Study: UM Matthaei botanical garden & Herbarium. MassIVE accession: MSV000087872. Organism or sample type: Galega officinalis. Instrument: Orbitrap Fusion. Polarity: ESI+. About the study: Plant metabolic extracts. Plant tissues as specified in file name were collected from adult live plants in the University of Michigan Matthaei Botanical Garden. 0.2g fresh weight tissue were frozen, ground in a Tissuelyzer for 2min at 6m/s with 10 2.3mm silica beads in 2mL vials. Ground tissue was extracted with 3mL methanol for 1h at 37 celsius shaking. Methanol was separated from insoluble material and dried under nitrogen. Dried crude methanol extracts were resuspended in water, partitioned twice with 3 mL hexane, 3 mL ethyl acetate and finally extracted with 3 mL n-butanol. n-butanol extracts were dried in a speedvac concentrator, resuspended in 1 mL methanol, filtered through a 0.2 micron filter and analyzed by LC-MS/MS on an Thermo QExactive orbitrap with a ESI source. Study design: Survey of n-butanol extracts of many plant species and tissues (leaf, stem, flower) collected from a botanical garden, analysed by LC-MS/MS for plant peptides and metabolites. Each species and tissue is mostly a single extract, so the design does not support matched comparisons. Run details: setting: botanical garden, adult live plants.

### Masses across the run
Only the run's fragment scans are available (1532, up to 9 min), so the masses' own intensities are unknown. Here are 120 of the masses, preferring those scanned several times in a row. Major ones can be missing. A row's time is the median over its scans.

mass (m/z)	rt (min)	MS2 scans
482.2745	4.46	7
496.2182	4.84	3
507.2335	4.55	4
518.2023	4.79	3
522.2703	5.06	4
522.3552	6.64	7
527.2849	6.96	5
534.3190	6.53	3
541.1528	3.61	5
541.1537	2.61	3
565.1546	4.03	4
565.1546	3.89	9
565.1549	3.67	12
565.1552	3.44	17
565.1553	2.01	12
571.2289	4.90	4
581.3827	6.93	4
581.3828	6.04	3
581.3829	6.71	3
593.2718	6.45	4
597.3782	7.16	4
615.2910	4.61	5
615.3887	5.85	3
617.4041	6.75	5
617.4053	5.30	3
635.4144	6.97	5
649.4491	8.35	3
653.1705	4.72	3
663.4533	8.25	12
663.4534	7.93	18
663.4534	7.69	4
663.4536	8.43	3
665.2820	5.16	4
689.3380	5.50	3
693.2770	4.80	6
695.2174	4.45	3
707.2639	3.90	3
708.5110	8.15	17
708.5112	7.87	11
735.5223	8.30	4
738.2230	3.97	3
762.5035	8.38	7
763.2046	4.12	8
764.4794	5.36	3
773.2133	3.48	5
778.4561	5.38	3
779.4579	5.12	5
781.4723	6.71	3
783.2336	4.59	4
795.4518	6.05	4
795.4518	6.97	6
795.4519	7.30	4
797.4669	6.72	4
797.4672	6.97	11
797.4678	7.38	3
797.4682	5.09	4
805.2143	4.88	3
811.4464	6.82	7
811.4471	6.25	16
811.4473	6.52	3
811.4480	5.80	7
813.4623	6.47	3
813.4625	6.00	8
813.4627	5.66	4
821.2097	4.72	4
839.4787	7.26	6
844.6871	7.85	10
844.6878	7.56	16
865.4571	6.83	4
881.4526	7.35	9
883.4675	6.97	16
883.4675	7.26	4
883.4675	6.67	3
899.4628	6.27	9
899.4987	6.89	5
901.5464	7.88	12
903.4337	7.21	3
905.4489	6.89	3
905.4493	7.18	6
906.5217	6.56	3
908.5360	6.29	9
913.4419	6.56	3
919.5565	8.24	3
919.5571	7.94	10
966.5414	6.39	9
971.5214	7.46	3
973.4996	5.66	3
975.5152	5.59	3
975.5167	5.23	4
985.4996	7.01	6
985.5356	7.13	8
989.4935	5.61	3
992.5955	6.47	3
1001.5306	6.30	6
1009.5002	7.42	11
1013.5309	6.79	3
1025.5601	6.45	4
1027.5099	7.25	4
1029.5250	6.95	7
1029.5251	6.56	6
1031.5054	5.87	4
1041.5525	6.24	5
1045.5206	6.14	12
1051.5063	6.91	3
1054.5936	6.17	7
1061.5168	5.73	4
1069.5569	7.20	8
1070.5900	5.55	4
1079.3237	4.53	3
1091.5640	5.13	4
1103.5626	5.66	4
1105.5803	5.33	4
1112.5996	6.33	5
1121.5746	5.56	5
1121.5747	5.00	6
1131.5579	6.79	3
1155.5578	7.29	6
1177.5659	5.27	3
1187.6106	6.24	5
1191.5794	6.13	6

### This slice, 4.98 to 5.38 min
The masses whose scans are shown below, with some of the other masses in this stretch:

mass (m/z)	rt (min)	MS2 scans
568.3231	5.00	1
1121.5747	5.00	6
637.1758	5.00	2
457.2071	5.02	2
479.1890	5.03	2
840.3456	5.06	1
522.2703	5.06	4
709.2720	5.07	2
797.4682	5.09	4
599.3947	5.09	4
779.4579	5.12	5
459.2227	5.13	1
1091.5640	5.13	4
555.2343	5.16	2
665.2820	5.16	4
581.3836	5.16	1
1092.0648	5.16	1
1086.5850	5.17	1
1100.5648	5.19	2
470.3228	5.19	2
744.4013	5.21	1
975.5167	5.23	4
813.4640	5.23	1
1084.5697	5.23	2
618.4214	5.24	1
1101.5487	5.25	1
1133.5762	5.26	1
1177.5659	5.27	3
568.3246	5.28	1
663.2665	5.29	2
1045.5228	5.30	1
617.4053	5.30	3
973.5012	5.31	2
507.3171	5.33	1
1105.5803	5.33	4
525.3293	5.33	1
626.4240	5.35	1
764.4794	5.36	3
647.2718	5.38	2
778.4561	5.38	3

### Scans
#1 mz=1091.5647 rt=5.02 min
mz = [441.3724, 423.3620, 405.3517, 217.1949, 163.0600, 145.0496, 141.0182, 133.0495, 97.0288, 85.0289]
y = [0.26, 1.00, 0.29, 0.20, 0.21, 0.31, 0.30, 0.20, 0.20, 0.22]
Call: Level 3: related to the [M+H]+ ion of a known compound, CC1(C)CCC2(COC3OC(CO)C(O)C(O)C3O)C(O)CC3(C)C(=CCC4C5(C)CCC(OC6OC(COC7OC(COC8OCC(O)C(O)C8O)C(O)C(O)C7O)C(O)C(O)C6O)C(C)(C)C5CCC43C)C2C1, with +O -H2 (+13.9793 Da). Likely C53H86O23, observed as [M+H]+. Treat the relationship as a lead only.
Peaks: 85.0289: C4H5O2+ | 97.0288: C5H5O2+ | 133.0495: C5H9O4+ | 141.0182: C6H5O4+ | 145.0496: C6H9O4+ | 163.0600: C6H11O5+ | 217.1949: C16H25+ | 405.3517: C30H45+ | 423.3620: C30H47O+ | 441.3724: C30H49O2+

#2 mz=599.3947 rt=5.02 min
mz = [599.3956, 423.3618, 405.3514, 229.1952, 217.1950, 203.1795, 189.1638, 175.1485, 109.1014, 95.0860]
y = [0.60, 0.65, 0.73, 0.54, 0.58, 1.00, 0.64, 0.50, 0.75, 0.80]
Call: [M+H-2H2O]+ of C36H58O9; a weak lead is soyasapogenol B 3-O-beta-glucuronide, CC1(C)CC(O)C2(C)CCC3(C)C(=CCC4C5(C)CCC(OC6OC(C(=O)O)C(O)C(O)C6O)C(C)(CO)C5CCC43C)C2C1 or something close to it. Estimated probability 0.51.
Candidates for C36H58O9 [M+H-2H2O]+, with the chance of each: soyasapogenol B 3-O-beta-glucuronide, CC1(C)CC(O)C2(C)CCC3(C)C(=CCC4C5(C)CCC(OC6OC(C(=O)O)C(O)C(O)C6O)C(C)(CO)C5CCC43C)C2C1 24% | not listed 76%
Peaks: 95.0860: C7H11+ | 109.1014: C8H13+ | 175.1485: C13H19+ | 189.1638: C14H21+ | 203.1795: C15H23+ | 217.1950: C16H25+ | 229.1952: C17H25+ | 405.3514: C30H45+ | 423.3618: C30H47O+ | 599.3956: C36H55O7+ precursor

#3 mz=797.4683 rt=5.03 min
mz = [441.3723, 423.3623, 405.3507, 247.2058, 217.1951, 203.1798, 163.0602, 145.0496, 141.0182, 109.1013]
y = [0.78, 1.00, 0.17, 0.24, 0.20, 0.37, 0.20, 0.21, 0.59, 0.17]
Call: [M+H]+ of C42H68O14; a weak lead is Soyasaponin III, CC1(C)CC(O)C2(C)CCC3(C)C(=CCC4C5(C)CCC(OC6OC(C(=O)O)C(O)C(O)C6OC6OC(CO)C(O)C(O)C6O)C(C)(CO)C5CCC43C)C2C1 or something close to it. Estimated probability 0.52.
Candidates for C42H68O14 [M+H]+, with the chance of each: Soyasaponin III, CC1(C)CC(O)C2(C)CCC3(C)C(=CCC4C5(C)CCC(OC6OC(C(=O)O)C(O)C(O)C6OC6OC(CO)C(O)C(O)C6O)C(C)(CO)C5CCC43C)C2C1 29% | not listed 71%
Peaks: 109.1013: C8H13+ | 141.0182: C6H5O4+ | 145.0496: C6H9O4+ | 163.0602: C6H11O5+ | 203.1798: C15H23+ | 217.1951: C16H25+ | 247.2058: C17H27O+ | 405.3507: C30H45+ | 423.3623: C30H47O+ | 441.3723: C30H49O2+

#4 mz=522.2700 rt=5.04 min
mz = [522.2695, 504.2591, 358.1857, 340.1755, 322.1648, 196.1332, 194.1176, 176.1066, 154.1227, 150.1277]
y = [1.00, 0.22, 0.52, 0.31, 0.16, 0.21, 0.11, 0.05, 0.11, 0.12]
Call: Ion formula probably C28H36N5O5+. A better scan would help confirm this. Estimated probability 0.79.
Peaks: 150.1277: C10H16N+ | 154.1227: C9H16NO+ | 176.1066: C11H14NO+ | 194.1176: C11H16NO2+ | 196.1332: C11H18NO2+ | 322.1648: C17H24NO5+ | 340.1755: C15H24N4O5+• | 522.2695: C28H36N5O5+ precursor

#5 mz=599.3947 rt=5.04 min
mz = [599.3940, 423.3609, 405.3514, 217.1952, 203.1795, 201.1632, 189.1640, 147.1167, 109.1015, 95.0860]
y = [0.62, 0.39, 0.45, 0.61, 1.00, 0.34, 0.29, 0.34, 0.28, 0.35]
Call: [M+H-2H2O]+ of C36H58O9; a weak lead is soyasapogenol B 3-O-beta-glucuronide, CC1(C)CC(O)C2(C)CCC3(C)C(=CCC4C5(C)CCC(OC6OC(C(=O)O)C(O)C(O)C6O)C(C)(CO)C5CCC43C)C2C1 or something close to it. Estimated probability 0.51.
Candidates for C36H58O9 [M+H-2H2O]+, with the chance of each: soyasapogenol B 3-O-beta-glucuronide, CC1(C)CC(O)C2(C)CCC3(C)C(=CCC4C5(C)CCC(OC6OC(C(=O)O)C(O)C(O)C6O)C(C)(CO)C5CCC43C)C2C1 24% | not listed 76%
Peaks: 95.0860: C7H11+ | 109.1015: C8H13+ | 147.1167: C11H15+ | 189.1640: C14H21+ | 201.1632: C15H21+ | 203.1795: C15H23+ | 217.1952: C16H25+ | 405.3514: C30H45+ | 599.3940: C36H55O7+ precursor

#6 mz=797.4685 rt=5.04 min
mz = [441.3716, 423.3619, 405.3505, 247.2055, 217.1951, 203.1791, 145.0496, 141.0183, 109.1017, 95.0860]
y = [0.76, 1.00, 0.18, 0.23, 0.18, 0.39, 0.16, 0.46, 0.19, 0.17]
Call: [M+H]+ of C42H68O14; a weak lead is Soyasaponin III, CC1(C)CC(O)C2(C)CCC3(C)C(=CCC4C5(C)CCC(OC6OC(C(=O)O)C(O)C(O)C6OC6OC(CO)C(O)C(O)C6O)C(C)(CO)C5CCC43C)C2C1 or something close to it. Estimated probability 0.52.
Candidates for C42H68O14 [M+H]+, with the chance of each: Soyasaponin III, CC1(C)CC(O)C2(C)CCC3(C)C(=CCC4C5(C)CCC(OC6OC(C(=O)O)C(O)C(O)C6OC6OC(CO)C(O)C(O)C6O)C(C)(CO)C5CCC43C)C2C1 28% | not listed 72%
Peaks: 95.0860: C7H11+ | 109.1017: C8H13+ | 141.0183: C6H5O4+ | 145.0496: C6H9O4+ | 203.1791: C15H23+ | 217.1951: C16H25+ | 247.2055: C17H27O+ | 423.3619: C30H47O+ | 441.3716: C30H49O2+

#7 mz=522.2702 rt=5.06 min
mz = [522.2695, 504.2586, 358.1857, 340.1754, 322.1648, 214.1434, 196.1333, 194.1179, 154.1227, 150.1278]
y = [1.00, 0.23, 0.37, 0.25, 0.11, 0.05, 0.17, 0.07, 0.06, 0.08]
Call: Ion formula probably C27H40NO9+. A better scan would help confirm this. Estimated probability 0.68.
Peaks: 150.1278: C10H16N+ | 154.1227: C9H16NO+ | 194.1179: C11H16NO2+ | 196.1333: C11H18NO2+ | 214.1434: C11H20NO3+ | 322.1648: C17H24NO5+ | 340.1754: C17H26NO6+ | 358.1857: C17H28NO7+ | 504.2586: C27H38NO8+ (loss of H2O) | 522.2695: C27H40NO9+ precursor

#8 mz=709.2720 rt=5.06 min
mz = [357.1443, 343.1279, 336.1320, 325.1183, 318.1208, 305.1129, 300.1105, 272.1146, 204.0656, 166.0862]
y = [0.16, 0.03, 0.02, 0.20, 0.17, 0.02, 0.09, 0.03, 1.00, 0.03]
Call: Ion formula probably C35H41N4O12+. Estimated probability 0.58.
Candidates for C35H40N4O12 [M+H]+, with the chance of each: COC(=O)C1C(=O)c2c([nH]c(Cc3[nH]c(C=O)c(C)c3CCO)c2C)C1c1[nH]c(CC2NC(=O)C(C(O)CO)=C2C(=O)O)c(C)c1CCC(=O)O (in silico) 12% | not listed 88%
Peaks: 204.0656: C11H10NO3+ | 318.1208: C16H18N2O5+• | 325.1183: C18H17N2O4+ | 357.1443: C19H21N2O5+

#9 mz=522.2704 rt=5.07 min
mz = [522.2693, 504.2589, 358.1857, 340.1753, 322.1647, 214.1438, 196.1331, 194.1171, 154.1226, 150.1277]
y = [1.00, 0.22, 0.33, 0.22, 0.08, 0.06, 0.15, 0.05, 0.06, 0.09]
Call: Formula only (level 4): ion C27H40NO9+; adduct uncertain.
Peaks: 150.1277: C10H16N+ | 154.1226: C9H16NO+ | 194.1171: C11H16NO2+ | 196.1331: C11H18NO2+ | 214.1438: C11H20NO3+ | 322.1647: C17H24NO5+ | 340.1753: C17H26NO6+ | 358.1857: C17H28NO7+ | 504.2589: C27H38NO8+ (loss of H2O) | 522.2693: C27H40NO9+ precursor

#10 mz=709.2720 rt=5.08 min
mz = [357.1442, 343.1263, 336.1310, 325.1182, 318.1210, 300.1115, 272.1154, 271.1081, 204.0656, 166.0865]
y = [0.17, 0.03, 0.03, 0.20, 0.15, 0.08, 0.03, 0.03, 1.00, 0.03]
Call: Ion formula probably C35H41N4O12+. Estimated probability 0.58.
Candidates for C35H40N4O12 [M+H]+, with the chance of each: COC(=O)C1C(=O)c2c([nH]c(Cc3[nH]c(C=O)c(C)c3CCO)c2C)C1c1[nH]c(CC2NC(=O)C(C(O)CO)=C2C(=O)O)c(C)c1CCC(=O)O (in silico) 12% | not listed 88%
Peaks: 204.0656: C11H10NO3+ | 318.1210: C16H18N2O5+• | 325.1182: C18H17N2O4+ | 357.1442: C19H21N2O5+

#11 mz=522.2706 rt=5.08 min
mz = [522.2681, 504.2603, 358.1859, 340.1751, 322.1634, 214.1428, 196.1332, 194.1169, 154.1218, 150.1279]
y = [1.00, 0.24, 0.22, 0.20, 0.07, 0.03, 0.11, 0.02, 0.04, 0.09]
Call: Ion formula probably C27H40NO9+. A better scan would help confirm this. Estimated probability 0.55.
Peaks: 150.1279: C10H16N+ | 194.1169: C11H16NO2+ | 196.1332: C11H18NO2+ | 340.1751: C17H26NO6+ | 358.1859: C17H28NO7+ | 504.2603: C27H38NO8+ (loss of H2O) | 522.2681: C27H40NO9+ precursor

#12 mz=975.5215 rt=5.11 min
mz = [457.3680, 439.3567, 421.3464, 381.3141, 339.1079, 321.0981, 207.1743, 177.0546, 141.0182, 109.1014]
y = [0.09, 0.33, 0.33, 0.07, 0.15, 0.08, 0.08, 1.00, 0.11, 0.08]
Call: Low-mass fragments fit 109.1014 C8H13+.

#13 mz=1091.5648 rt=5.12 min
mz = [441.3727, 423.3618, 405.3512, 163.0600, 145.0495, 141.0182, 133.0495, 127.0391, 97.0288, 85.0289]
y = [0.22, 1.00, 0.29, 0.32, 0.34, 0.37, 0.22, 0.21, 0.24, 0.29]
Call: [M+H]+ of C53H86O23; a weak lead is CC1(C)CCC2(C(=O)OC3OC(COC4OC(CO)C(O)C(O)C4O)C(O)C(O)C3O)CCC3(C)C(=CCC4C5(C)CCC(OC6OC(CO)C(O)C(OC7OCC(O)C(O)C7O)C6O)C(C)(CO)C5CCC43C)C2C1 or something close to it. A better scan would help confirm this. Estimated probability 0.52.
Peaks: 85.0289: C4H5O2+ | 97.0288: C5H5O2+ | 127.0391: C6H7O3+ | 133.0495: C5H9O4+ | 141.0182: C6H5O4+ | 145.0495: C6H9O4+ | 163.0600: C6H11O5+ | 405.3512: C30H45+ | 423.3618: C30H47O+ | 441.3727: C30H49O2+

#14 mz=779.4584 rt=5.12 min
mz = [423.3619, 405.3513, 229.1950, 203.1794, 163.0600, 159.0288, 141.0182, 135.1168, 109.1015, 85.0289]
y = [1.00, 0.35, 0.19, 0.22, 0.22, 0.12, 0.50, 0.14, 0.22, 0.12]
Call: Elutes with scan 3, and the two masses fit one molecule, C42H68O14, as [M+H]+ there and [M+H-H2O]+ here. So this ion is probably C42H67O13+.
Peaks: 85.0289: C4H5O2+ | 109.1015: C8H13+ | 135.1168: C10H15+ | 141.0182: C6H5O4+ | 159.0288: C6H7O5+ | 163.0600: C6H11O5+ | 203.1794: C15H23+ | 229.1950: C17H25+ | 405.3513: C30H45+ | 423.3619: C30H47O+

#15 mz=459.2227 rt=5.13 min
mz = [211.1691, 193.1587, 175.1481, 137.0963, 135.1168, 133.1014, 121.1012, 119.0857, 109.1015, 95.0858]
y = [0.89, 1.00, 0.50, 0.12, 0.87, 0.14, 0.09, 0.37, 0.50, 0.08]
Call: [M+H]+ of C22H34O10; a weak lead is CC1=CC(=O)CC(C)(C)C1CCC(C)OC1OC(COC(=O)CC(=O)O)C(O)C(O)C1O or something close to it. Estimated probability 0.69.
Peaks: 95.0858: C7H11+ | 109.1015: C8H13+ | 119.0857: C9H11+ | 121.1012: C9H13+ | 133.1014: C10H13+ | 135.1168: C10H15+ | 137.0963: C9H13O+ | 175.1481: C13H19+ | 193.1587: C13H21O+ | 211.1691: C13H23O2+

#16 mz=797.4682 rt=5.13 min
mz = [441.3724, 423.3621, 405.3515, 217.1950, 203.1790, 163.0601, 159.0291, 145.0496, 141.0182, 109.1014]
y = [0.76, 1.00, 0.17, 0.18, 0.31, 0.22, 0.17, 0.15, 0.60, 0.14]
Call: [M+H]+ of C42H68O14; a weak lead is Soyasaponin III, CC1(C)CC(O)C2(C)CCC3(C)C(=CCC4C5(C)CCC(OC6OC(C(=O)O)C(O)C(O)C6OC6OC(CO)C(O)C(O)C6O)C(C)(CO)C5CCC43C)C2C1 or something close to it. Estimated probability 0.52.
Candidates for C42H68O14 [M+H]+, with the chance of each: Soyasaponin III, CC1(C)CC(O)C2(C)CCC3(C)C(=CCC4C5(C)CCC(OC6OC(C(=O)O)C(O)C(O)C6OC6OC(CO)C(O)C(O)C6O)C(C)(CO)C5CCC43C)C2C1 29% | not listed 71%
Peaks: 109.1014: C8H13+ | 141.0182: C6H5O4+ | 145.0496: C6H9O4+ | 159.0291: C6H7O5+ | 163.0601: C6H11O5+ | 203.1790: C15H23+ | 217.1950: C16H25+ | 405.3515: C30H45+ | 423.3621: C30H47O+ | 441.3724: C30H49O2+

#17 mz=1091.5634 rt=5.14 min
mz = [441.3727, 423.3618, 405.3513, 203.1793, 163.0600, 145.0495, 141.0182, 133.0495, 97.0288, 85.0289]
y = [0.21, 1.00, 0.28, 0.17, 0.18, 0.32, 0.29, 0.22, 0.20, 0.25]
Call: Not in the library, but it fragments like a known compound (CC1(C)CCC2(COC3OC(CO)C(O)C(O)C3O)C(O)CC3(C)C(=CCC4C5(C)CCC(OC6OC(COC7OC(COC8OCC(O)C(O)C8O)C(O)C(O)C7O)C(O)C(O)C6O)C(C)(C)C5CCC43C)C2C1) offset by +13.9793 = +O -H2. So [M+H]+ of C53H86O23. The link is tentative.
Peaks: 85.0289: C4H5O2+ | 97.0288: C5H5O2+ | 133.0495: C5H9O4+ | 141.0182: C6H5O4+ | 145.0495: C6H9O4+ | 163.0600: C6H11O5+ | 203.1793: C15H23+ | 405.3513: C30H45+ | 423.3618: C30H47O+ | 441.3727: C30H49O2+

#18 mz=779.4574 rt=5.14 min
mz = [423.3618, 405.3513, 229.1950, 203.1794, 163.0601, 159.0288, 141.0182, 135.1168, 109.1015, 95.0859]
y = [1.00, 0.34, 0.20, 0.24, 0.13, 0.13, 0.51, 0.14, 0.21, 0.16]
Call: Appears at about the same time as scan 3, and the two masses fit one molecule, C42H68O14, as [M+H]+ there and [M+H-H2O]+ here. So this ion is probably C42H67O13+.
Peaks: 95.0859: C7H11+ | 109.1015: C8H13+ | 135.1168: C10H15+ | 141.0182: C6H5O4+ | 159.0288: C6H7O5+ | 163.0601: C6H11O5+ | 203.1794: C15H23+ | 229.1950: C17H25+ | 405.3513: C30H45+ | 423.3618: C30H47O+

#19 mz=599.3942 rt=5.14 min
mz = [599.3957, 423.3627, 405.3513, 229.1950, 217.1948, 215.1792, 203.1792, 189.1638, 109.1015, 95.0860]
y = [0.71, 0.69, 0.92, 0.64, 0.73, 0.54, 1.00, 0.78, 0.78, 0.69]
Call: The ion is C36H55O7+. Estimated probability 1.00.
Peaks: 95.0860: C7H11+ | 109.1015: C8H13+ | 189.1638: C14H21+ | 203.1792: C15H23+ | 215.1792: C16H23+ | 217.1948: C16H25+ | 229.1950: C17H25+ | 405.3513: C30H45+ | 423.3627: C30H47O+ | 599.3957: C36H55O7+ precursor

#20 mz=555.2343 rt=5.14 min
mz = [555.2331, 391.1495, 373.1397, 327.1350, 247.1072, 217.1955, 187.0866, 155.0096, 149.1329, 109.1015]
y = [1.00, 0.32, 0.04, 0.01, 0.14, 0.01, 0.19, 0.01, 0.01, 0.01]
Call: Candidate ion formulas, none certain: C29H35N2O9+, score 0.09.

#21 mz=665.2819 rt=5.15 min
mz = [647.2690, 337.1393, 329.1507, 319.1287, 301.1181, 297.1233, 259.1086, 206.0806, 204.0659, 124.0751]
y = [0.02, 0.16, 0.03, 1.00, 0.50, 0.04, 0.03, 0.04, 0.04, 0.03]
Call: Ion formula probably C33H45O14+. Another ion of the same compound would help confirm this. Some main peaks are unassigned, so the spectrum may be mixed.

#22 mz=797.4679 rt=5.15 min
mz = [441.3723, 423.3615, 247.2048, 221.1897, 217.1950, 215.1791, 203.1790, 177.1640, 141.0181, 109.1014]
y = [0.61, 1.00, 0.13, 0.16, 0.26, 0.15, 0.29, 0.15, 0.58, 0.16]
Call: [M+H]+ of C42H68O14; a weak lead is Soyasaponin III, CC1(C)CC(O)C2(C)CCC3(C)C(=CCC4C5(C)CCC(OC6OC(C(=O)O)C(O)C(O)C6OC6OC(CO)C(O)C(O)C6O)C(C)(CO)C5CCC43C)C2C1 or something close to it. Estimated probability 0.52.
Candidates for C42H68O14 [M+H]+, with the chance of each: Soyasaponin III, CC1(C)CC(O)C2(C)CCC3(C)C(=CCC4C5(C)CCC(OC6OC(C(=O)O)C(O)C(O)C6OC6OC(CO)C(O)C(O)C6O)C(C)(CO)C5CCC43C)C2C1 29% | not listed 71%
Peaks: 109.1014: C8H13+ | 141.0181: C6H5O4+ | 177.1640: C13H21+ | 203.1790: C15H23+ | 215.1791: C16H23+ | 217.1950: C16H25+ | 221.1897: C15H25O+ | 423.3615: C30H47O+ | 441.3723: C30H49O2+

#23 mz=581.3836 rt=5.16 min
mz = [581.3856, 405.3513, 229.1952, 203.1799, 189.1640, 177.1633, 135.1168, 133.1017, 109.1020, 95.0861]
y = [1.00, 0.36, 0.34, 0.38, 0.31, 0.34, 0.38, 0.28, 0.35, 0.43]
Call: Ion formula probably C36H53O6+. Estimated probability 0.78.
Peaks: 95.0861: C7H11+ | 109.1020: C8H13+ | 133.1017: C10H13+ | 135.1168: C10H15+ | 177.1633: C13H21+ | 189.1640: C14H21+ | 203.1799: C15H23+ | 229.1952: C17H25+ | 405.3513: C30H45+ | 581.3856: C36H53O6+ precursor

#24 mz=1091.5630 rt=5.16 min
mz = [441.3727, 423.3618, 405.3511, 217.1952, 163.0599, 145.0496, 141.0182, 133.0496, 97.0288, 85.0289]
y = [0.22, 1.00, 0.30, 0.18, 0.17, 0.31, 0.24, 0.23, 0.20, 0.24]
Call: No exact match. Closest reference: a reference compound, CC1(C)CCC2(COC3OC(CO)C(O)C(O)C3O)C(O)CC3(C)C(=CCC4C5(C)CCC(OC6OC(COC7OC(COC8OCC(O)C(O)C8O)C(O)C(O)C7O)C(O)C(O)C6O)C(C)(C)C5CCC43C)C2C1 ([M+H]+ 1077.5840), shifted by +13.9793 (+O -H2). Formula C53H86O23, [M+H]+. Probably CH2 oxidized to a carbonyl; the site is not known. Treat the relationship as a lead only.
Peaks: 85.0289: C4H5O2+ | 97.0288: C5H5O2+ | 133.0496: C5H9O4+ | 141.0182: C6H5O4+ | 145.0496: C6H9O4+ | 163.0599: C6H11O5+ | 217.1952: C16H25+ | 405.3511: C30H45+ | 423.3618: C30H47O+ | 441.3727: C30H49O2+

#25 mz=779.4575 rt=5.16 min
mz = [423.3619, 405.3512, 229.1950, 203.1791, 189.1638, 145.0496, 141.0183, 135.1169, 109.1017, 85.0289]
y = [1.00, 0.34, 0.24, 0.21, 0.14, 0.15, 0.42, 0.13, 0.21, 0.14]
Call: Appears at about the same time as scan 3, and the two masses fit one molecule, C42H68O14, as [M+H]+ there and [M+H-H2O]+ here. That would make the ion C42H67O13+.
Peaks: 85.0289: C4H5O2+ | 109.1017: C8H13+ | 135.1169: C10H15+ | 141.0183: C6H5O4+ | 145.0496: C6H9O4+ | 189.1638: C14H21+ | 203.1791: C15H23+ | 229.1950: C17H25+ | 405.3512: C30H45+ | 423.3619: C30H47O+

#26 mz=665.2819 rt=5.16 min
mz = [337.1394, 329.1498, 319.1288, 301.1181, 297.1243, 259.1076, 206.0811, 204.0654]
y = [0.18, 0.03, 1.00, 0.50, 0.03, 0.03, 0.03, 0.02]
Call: Ion formula probably C33H45O14+. Another ion of the same compound would help confirm this. Some main peaks are unassigned, so the spectrum may be mixed.

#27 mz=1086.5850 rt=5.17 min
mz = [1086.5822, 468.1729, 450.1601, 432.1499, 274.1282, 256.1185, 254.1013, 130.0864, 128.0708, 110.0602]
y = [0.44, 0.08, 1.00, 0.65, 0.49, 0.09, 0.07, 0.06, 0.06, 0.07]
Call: Low-mass fragments fit 130.0864 C6H12NO2+, 128.0708 C6H10NO2+, 110.0602 C6H8NO+.

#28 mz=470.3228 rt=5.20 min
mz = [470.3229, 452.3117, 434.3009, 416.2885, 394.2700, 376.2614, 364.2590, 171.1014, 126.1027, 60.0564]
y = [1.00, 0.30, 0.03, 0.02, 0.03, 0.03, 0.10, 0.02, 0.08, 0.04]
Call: Low-mass fragments fit 126.1027 C6H12N3+. Candidate ion formulas, none certain: C24H44N3O6+, score 0.42.

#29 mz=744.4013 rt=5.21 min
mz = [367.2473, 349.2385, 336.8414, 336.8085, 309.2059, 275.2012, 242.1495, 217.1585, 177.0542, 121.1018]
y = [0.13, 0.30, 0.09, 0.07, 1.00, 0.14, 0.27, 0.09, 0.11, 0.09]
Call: Low-mass fragments fit 121.1018 C9H13+.

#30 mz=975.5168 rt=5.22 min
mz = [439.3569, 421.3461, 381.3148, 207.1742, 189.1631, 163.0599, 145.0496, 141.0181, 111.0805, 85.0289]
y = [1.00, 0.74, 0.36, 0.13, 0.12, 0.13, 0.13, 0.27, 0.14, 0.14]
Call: Likely formula C48H78O20 ([M+H]+, ion C48H79O20+). Estimated probability 0.97.
Peaks: 85.0289: C4H5O2+ | 111.0805: C7H11O+ | 141.0181: C6H5O4+ | 145.0496: C6H9O4+ | 163.0599: C6H11O5+ | 189.1631: C14H21+ | 207.1742: C14H23O+ | 381.3148: C27H41O+ | 421.3461: C30H45O+ | 439.3569: C30H47O2+

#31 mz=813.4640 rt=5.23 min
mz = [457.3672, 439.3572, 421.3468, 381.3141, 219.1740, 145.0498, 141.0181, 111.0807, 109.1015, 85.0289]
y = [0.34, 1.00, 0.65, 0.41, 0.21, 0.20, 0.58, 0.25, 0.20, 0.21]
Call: [M+H]+ of C42H68O15; a weak lead is Kudzusaponin SA1, CC1(C)CC2C3=CCC4C5(C)CCC(OC6OC(C(=O)O)C(O)C(O)C6OC6OC(CO)C(O)C(O)C6O)C(C)(CO)C5CCC4(C)C3(C)CCC2(C)C(O)C1O or something close to it. Estimated probability 0.52.
Candidates for C42H68O15 [M+H]+, with the chance of each: Kudzusaponin SA1, CC1(C)CC2C3=CCC4C5(C)CCC(OC6OC(C(=O)O)C(O)C(O)C6OC6OC(CO)C(O)C(O)C6O)C(C)(CO)C5CCC4(C)C3(C)CCC2(C)C(O)C1O 16% | not listed 84%
Peaks: 85.0289: C4H5O2+ | 109.1015: C8H13+ | 111.0807: C7H11O+ | 141.0181: C6H5O4+ | 145.0498: C6H9O4+ | 219.1740: C15H23O+ | 421.3468: C30H45O+ | 439.3572: C30H47O2+ | 457.3672: C30H49O3+

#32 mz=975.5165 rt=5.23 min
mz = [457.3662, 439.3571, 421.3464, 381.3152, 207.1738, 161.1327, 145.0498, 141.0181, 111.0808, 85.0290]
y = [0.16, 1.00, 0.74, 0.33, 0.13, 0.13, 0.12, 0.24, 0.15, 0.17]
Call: Likely formula C48H78O20 ([M+H]+, ion C48H79O20+). Estimated probability 0.91.
Peaks: 85.0290: C4H5O2+ | 111.0808: C7H11O+ | 141.0181: C6H5O4+ | 145.0498: C6H9O4+ | 161.1327: C12H17+ | 207.1738: C14H23O+ | 381.3152: C27H41O+ | 421.3464: C30H45O+ | 439.3571: C30H47O2+

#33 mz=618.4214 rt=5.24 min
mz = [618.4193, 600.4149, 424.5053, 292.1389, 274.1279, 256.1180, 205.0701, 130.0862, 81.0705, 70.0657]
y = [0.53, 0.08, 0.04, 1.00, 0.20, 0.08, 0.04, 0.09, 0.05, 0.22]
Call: Low-mass fragments fit 130.0862 C6H12NO2+, 81.0705 C6H9+, 70.0657 C4H8N+.

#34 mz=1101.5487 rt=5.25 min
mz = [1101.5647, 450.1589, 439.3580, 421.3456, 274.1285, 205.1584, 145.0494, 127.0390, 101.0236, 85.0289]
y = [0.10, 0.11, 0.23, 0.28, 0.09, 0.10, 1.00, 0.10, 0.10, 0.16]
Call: Ion formula probably C54H85O23+. Estimated probability 0.83.
Peaks: 85.0289: C4H5O2+ | 101.0236: C4H5O3+ | 127.0390: C6H7O3+ | 145.0494: C6H9O4+ | 205.1584: C14H21O+ | 421.3456: C30H45O+ | 439.3580: C30H47O2+

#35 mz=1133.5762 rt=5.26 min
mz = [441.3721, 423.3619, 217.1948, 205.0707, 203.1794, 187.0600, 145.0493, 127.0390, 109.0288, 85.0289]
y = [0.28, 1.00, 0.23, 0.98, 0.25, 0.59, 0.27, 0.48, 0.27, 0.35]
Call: Ion formula probably C53H90NaO24+. Another ion of the same compound would help confirm this. Estimated probability 0.65.
Peaks: 85.0289: C4H5O2+ | 109.0288: C6H5O2+ | 127.0390: C6H7O3+ | 145.0493: C6H9O4+ | 187.0600: C8H11O5+ | 203.1794: C15H23+ | 205.0707: C8H13O6+ | 217.1948: C16H25+

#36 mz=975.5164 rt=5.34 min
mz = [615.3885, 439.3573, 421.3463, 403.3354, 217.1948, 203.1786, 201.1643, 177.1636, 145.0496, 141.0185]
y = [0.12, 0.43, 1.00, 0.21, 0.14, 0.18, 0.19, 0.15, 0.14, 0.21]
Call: Likely formula C48H78O20 ([M+H]+, ion C48H79O20+). Estimated probability 0.96.
Peaks: 141.0185: C6H5O4+ | 145.0496: C6H9O4+ | 177.1636: C13H21+ | 201.1643: C15H21+ | 217.1948: C16H25+ | 403.3354: C30H43+ | 421.3463: C30H45O+ | 439.3573: C30H47O2+ | 615.3885: C36H55O8+

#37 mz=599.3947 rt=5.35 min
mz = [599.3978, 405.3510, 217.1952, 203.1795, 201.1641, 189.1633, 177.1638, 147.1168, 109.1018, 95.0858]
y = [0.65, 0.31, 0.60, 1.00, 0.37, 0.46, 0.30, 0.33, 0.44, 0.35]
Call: The ion is C36H55O7+. Estimated probability 1.00.
Peaks: 95.0858: C7H11+ | 109.1018: C8H13+ | 147.1168: C11H15+ | 177.1638: C13H21+ | 189.1633: C14H21+ | 201.1641: C15H21+ | 203.1795: C15H23+ | 217.1952: C16H25+ | 405.3510: C30H45+ | 599.3978: C36H55O7+ precursor

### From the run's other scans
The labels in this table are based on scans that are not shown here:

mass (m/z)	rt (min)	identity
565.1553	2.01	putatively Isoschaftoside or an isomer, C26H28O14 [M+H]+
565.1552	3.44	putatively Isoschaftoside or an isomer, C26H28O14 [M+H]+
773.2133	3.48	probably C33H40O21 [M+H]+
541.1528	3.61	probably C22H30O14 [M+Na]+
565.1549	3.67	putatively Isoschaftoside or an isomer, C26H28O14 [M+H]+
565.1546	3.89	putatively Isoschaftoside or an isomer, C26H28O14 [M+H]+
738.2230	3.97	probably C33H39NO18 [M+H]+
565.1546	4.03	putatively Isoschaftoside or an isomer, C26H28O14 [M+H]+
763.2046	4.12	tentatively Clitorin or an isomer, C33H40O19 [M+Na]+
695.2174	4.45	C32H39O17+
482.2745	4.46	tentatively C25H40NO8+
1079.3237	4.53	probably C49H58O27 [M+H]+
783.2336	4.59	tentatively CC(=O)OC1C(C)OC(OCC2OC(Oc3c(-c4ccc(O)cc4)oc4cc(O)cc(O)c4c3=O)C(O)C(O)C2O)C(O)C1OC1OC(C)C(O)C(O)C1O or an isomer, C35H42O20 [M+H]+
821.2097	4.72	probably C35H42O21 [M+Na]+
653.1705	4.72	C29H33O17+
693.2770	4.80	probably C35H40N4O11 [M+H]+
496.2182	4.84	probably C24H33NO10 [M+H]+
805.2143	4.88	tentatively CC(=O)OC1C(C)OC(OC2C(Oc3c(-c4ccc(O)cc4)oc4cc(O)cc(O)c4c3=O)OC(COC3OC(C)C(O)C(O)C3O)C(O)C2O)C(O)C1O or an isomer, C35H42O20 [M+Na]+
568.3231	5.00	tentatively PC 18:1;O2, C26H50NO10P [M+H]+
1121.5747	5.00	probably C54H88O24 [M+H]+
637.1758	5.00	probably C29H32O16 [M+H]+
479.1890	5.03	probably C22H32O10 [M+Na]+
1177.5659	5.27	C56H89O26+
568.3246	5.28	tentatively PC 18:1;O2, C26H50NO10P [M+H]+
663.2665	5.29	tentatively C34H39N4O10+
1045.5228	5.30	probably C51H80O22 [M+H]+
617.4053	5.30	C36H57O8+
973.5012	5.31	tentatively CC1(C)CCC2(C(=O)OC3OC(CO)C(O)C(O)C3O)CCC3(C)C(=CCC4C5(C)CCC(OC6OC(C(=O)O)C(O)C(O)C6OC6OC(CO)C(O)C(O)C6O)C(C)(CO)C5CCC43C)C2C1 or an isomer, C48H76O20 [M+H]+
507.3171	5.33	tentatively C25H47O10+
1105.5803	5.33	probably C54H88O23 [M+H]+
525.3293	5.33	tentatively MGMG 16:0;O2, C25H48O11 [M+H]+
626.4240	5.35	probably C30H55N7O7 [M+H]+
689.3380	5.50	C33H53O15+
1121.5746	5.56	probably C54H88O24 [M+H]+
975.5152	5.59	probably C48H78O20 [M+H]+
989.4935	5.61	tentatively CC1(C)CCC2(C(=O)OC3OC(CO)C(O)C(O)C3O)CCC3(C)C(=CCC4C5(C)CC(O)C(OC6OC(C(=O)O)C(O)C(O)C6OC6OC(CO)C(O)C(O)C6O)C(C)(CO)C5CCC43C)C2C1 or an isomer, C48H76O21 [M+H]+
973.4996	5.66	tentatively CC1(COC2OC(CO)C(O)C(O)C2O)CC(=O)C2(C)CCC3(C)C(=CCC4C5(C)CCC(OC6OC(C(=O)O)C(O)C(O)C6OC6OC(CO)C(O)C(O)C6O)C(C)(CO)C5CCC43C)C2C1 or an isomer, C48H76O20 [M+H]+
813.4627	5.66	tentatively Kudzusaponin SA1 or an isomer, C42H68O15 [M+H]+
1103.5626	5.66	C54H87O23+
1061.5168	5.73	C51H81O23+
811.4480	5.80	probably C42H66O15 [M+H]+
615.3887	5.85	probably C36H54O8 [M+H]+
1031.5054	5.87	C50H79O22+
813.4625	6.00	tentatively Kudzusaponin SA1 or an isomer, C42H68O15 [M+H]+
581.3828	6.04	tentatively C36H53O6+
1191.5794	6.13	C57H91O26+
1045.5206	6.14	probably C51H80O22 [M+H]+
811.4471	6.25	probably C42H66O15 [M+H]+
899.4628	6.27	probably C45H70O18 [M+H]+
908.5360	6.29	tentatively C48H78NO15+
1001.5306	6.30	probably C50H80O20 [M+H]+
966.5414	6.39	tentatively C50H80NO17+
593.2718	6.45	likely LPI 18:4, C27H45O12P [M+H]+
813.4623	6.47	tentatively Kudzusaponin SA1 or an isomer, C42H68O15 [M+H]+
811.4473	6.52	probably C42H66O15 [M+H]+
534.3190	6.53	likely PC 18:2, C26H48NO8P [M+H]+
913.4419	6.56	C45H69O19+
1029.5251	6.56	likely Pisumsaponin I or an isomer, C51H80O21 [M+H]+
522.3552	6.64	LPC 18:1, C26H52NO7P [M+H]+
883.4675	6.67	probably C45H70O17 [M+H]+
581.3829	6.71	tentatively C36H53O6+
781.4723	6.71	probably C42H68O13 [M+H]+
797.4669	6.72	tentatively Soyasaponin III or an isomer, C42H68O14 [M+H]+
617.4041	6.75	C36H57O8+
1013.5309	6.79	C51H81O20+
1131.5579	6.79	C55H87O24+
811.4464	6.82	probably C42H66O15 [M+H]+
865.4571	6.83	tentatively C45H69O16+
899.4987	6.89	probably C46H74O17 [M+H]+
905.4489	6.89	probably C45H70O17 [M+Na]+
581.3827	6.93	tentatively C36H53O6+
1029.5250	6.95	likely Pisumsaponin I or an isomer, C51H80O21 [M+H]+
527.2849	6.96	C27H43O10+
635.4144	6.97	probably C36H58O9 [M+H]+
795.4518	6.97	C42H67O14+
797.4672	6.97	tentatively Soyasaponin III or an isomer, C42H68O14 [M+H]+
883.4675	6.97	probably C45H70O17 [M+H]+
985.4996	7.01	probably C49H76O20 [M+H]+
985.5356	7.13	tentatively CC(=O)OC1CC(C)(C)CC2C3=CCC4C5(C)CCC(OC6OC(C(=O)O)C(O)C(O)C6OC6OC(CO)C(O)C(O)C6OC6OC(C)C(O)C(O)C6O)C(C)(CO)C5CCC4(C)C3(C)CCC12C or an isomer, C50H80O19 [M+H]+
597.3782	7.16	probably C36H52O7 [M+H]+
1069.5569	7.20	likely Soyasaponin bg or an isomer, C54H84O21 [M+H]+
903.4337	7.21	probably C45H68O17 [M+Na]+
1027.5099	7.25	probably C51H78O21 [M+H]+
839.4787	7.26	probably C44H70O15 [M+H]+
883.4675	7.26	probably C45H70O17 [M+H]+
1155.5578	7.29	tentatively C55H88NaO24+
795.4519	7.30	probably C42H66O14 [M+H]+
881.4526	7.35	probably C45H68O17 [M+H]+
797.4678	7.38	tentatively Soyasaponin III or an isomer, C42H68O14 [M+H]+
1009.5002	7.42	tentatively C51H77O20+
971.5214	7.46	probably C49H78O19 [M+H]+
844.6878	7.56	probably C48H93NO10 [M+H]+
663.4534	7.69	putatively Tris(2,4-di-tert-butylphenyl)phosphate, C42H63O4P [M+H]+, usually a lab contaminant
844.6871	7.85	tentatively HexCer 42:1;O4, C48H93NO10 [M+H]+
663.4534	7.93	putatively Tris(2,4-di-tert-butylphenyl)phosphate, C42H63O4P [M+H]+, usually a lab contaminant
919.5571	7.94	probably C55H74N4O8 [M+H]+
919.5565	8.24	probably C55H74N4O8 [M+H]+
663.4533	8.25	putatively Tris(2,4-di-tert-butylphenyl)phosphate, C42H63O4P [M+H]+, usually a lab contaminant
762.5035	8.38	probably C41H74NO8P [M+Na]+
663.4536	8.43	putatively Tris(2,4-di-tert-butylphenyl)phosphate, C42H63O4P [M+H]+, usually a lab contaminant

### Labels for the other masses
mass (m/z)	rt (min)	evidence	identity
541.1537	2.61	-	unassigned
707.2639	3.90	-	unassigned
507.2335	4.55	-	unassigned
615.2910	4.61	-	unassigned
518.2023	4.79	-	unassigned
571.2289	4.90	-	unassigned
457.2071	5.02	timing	probably [M+H]+ of the molecule that gives 479.1890 (C22H32O10)
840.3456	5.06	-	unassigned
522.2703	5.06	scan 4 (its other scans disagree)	tentatively C28H36N5O5+
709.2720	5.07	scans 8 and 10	tentatively C35H41N4O12+
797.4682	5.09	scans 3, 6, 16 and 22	tentatively Soyasaponin III or an isomer, C42H68O14 [M+H]+
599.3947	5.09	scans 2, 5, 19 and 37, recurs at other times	tentatively soyasapogenol B 3-O-beta-glucuronide or an isomer, C36H58O9 [M+H-2H2O]+ (perhaps background, or a peak's tail)
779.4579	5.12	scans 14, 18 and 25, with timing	probably [M+H-H2O]+ of the molecule that gives 797.4682 (tentatively Soyasaponin III or an isomer)
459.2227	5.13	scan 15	tentatively CC1=CC(=O)CC(C)(C)C1CCC(C)OC1OC(COC(=O)CC(=O)O)C(O)C(O)C1O or an isomer, C22H34O10 [M+H]+
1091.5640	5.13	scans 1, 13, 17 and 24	tentatively CC1(C)CCC2(C(=O)OC3OC(COC4OC(CO)C(O)C(O)C4O)C(O)C(O)C3O)CCC3(C)C(=CCC4C5(C)CCC(OC6OC(CO)C(O)C(OC7OCC(O)C(O)C7O)C6O)C(C)(CO)C5CCC43C)C2C1 or an isomer, C53H86O23 [M+H]+
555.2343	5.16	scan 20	unassigned
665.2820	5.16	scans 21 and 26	tentatively C33H45O14+ (the spectrum may be mixed)
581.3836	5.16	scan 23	tentatively C36H53O6+
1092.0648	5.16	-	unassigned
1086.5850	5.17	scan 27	unassigned
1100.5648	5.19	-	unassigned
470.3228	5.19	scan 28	unassigned
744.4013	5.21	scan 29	unassigned
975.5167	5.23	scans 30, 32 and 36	probably C48H78O20 [M+H]+
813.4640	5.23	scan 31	tentatively Kudzusaponin SA1 or an isomer, C42H68O15 [M+H]+
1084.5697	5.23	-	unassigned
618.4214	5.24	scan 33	unassigned
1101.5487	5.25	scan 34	tentatively C54H85O23+
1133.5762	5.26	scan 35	tentatively C53H90NaO24+
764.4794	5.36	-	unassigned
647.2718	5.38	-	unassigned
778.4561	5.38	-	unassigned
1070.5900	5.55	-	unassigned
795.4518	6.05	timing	probably [M+H-H2O]+ of the molecule that gives 813.4625 (tentatively Kudzusaponin SA1 or an isomer)
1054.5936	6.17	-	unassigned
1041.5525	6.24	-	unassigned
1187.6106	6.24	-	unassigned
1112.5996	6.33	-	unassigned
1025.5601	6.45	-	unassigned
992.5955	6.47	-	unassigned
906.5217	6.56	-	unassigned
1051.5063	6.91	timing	probably [M+Na]+ of the molecule that gives 1029.5250 (likely Pisumsaponin I or an isomer)
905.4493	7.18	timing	probably [M+Na]+ of the molecule that gives 883.4675 (C45H70O17)
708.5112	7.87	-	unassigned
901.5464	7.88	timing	probably [M+H-H2O]+ of the molecule that gives 919.5571 (C55H74N4O8)
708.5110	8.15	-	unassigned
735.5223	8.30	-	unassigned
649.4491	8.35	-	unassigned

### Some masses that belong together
- At 5.03 min, 2 masses probably come from one molecule, C22H32O10: 479.1890 [M+Na]+ and 457.2071 [M+H]+.
- At 5.09 min, 2 masses probably come from one molecule, tentatively Soyasaponin III or an isomer (C42H68O14): 797.4682 [M+H]+ and 779.4579 [M+H-H2O]+.
- At 6.00 min, 2 masses probably come from one molecule, tentatively Kudzusaponin SA1 or an isomer (C42H68O15): 813.4625 [M+H]+ and 795.4518 [M+H-H2O]+.
- At 6.95 min, 2 masses probably come from one molecule, likely Pisumsaponin I or an isomer (C51H80O21): 1029.5250 [M+H]+ and 1051.5063 [M+Na]+.
- At 7.26 min, 2 masses probably come from one molecule, C45H70O17: 883.4675 [M+H]+ and 905.4493 [M+Na]+.
- At 7.94 min, 2 masses probably come from one molecule, C55H74N4O8: 919.5571 [M+H]+ and 901.5464 [M+H-H2O]+.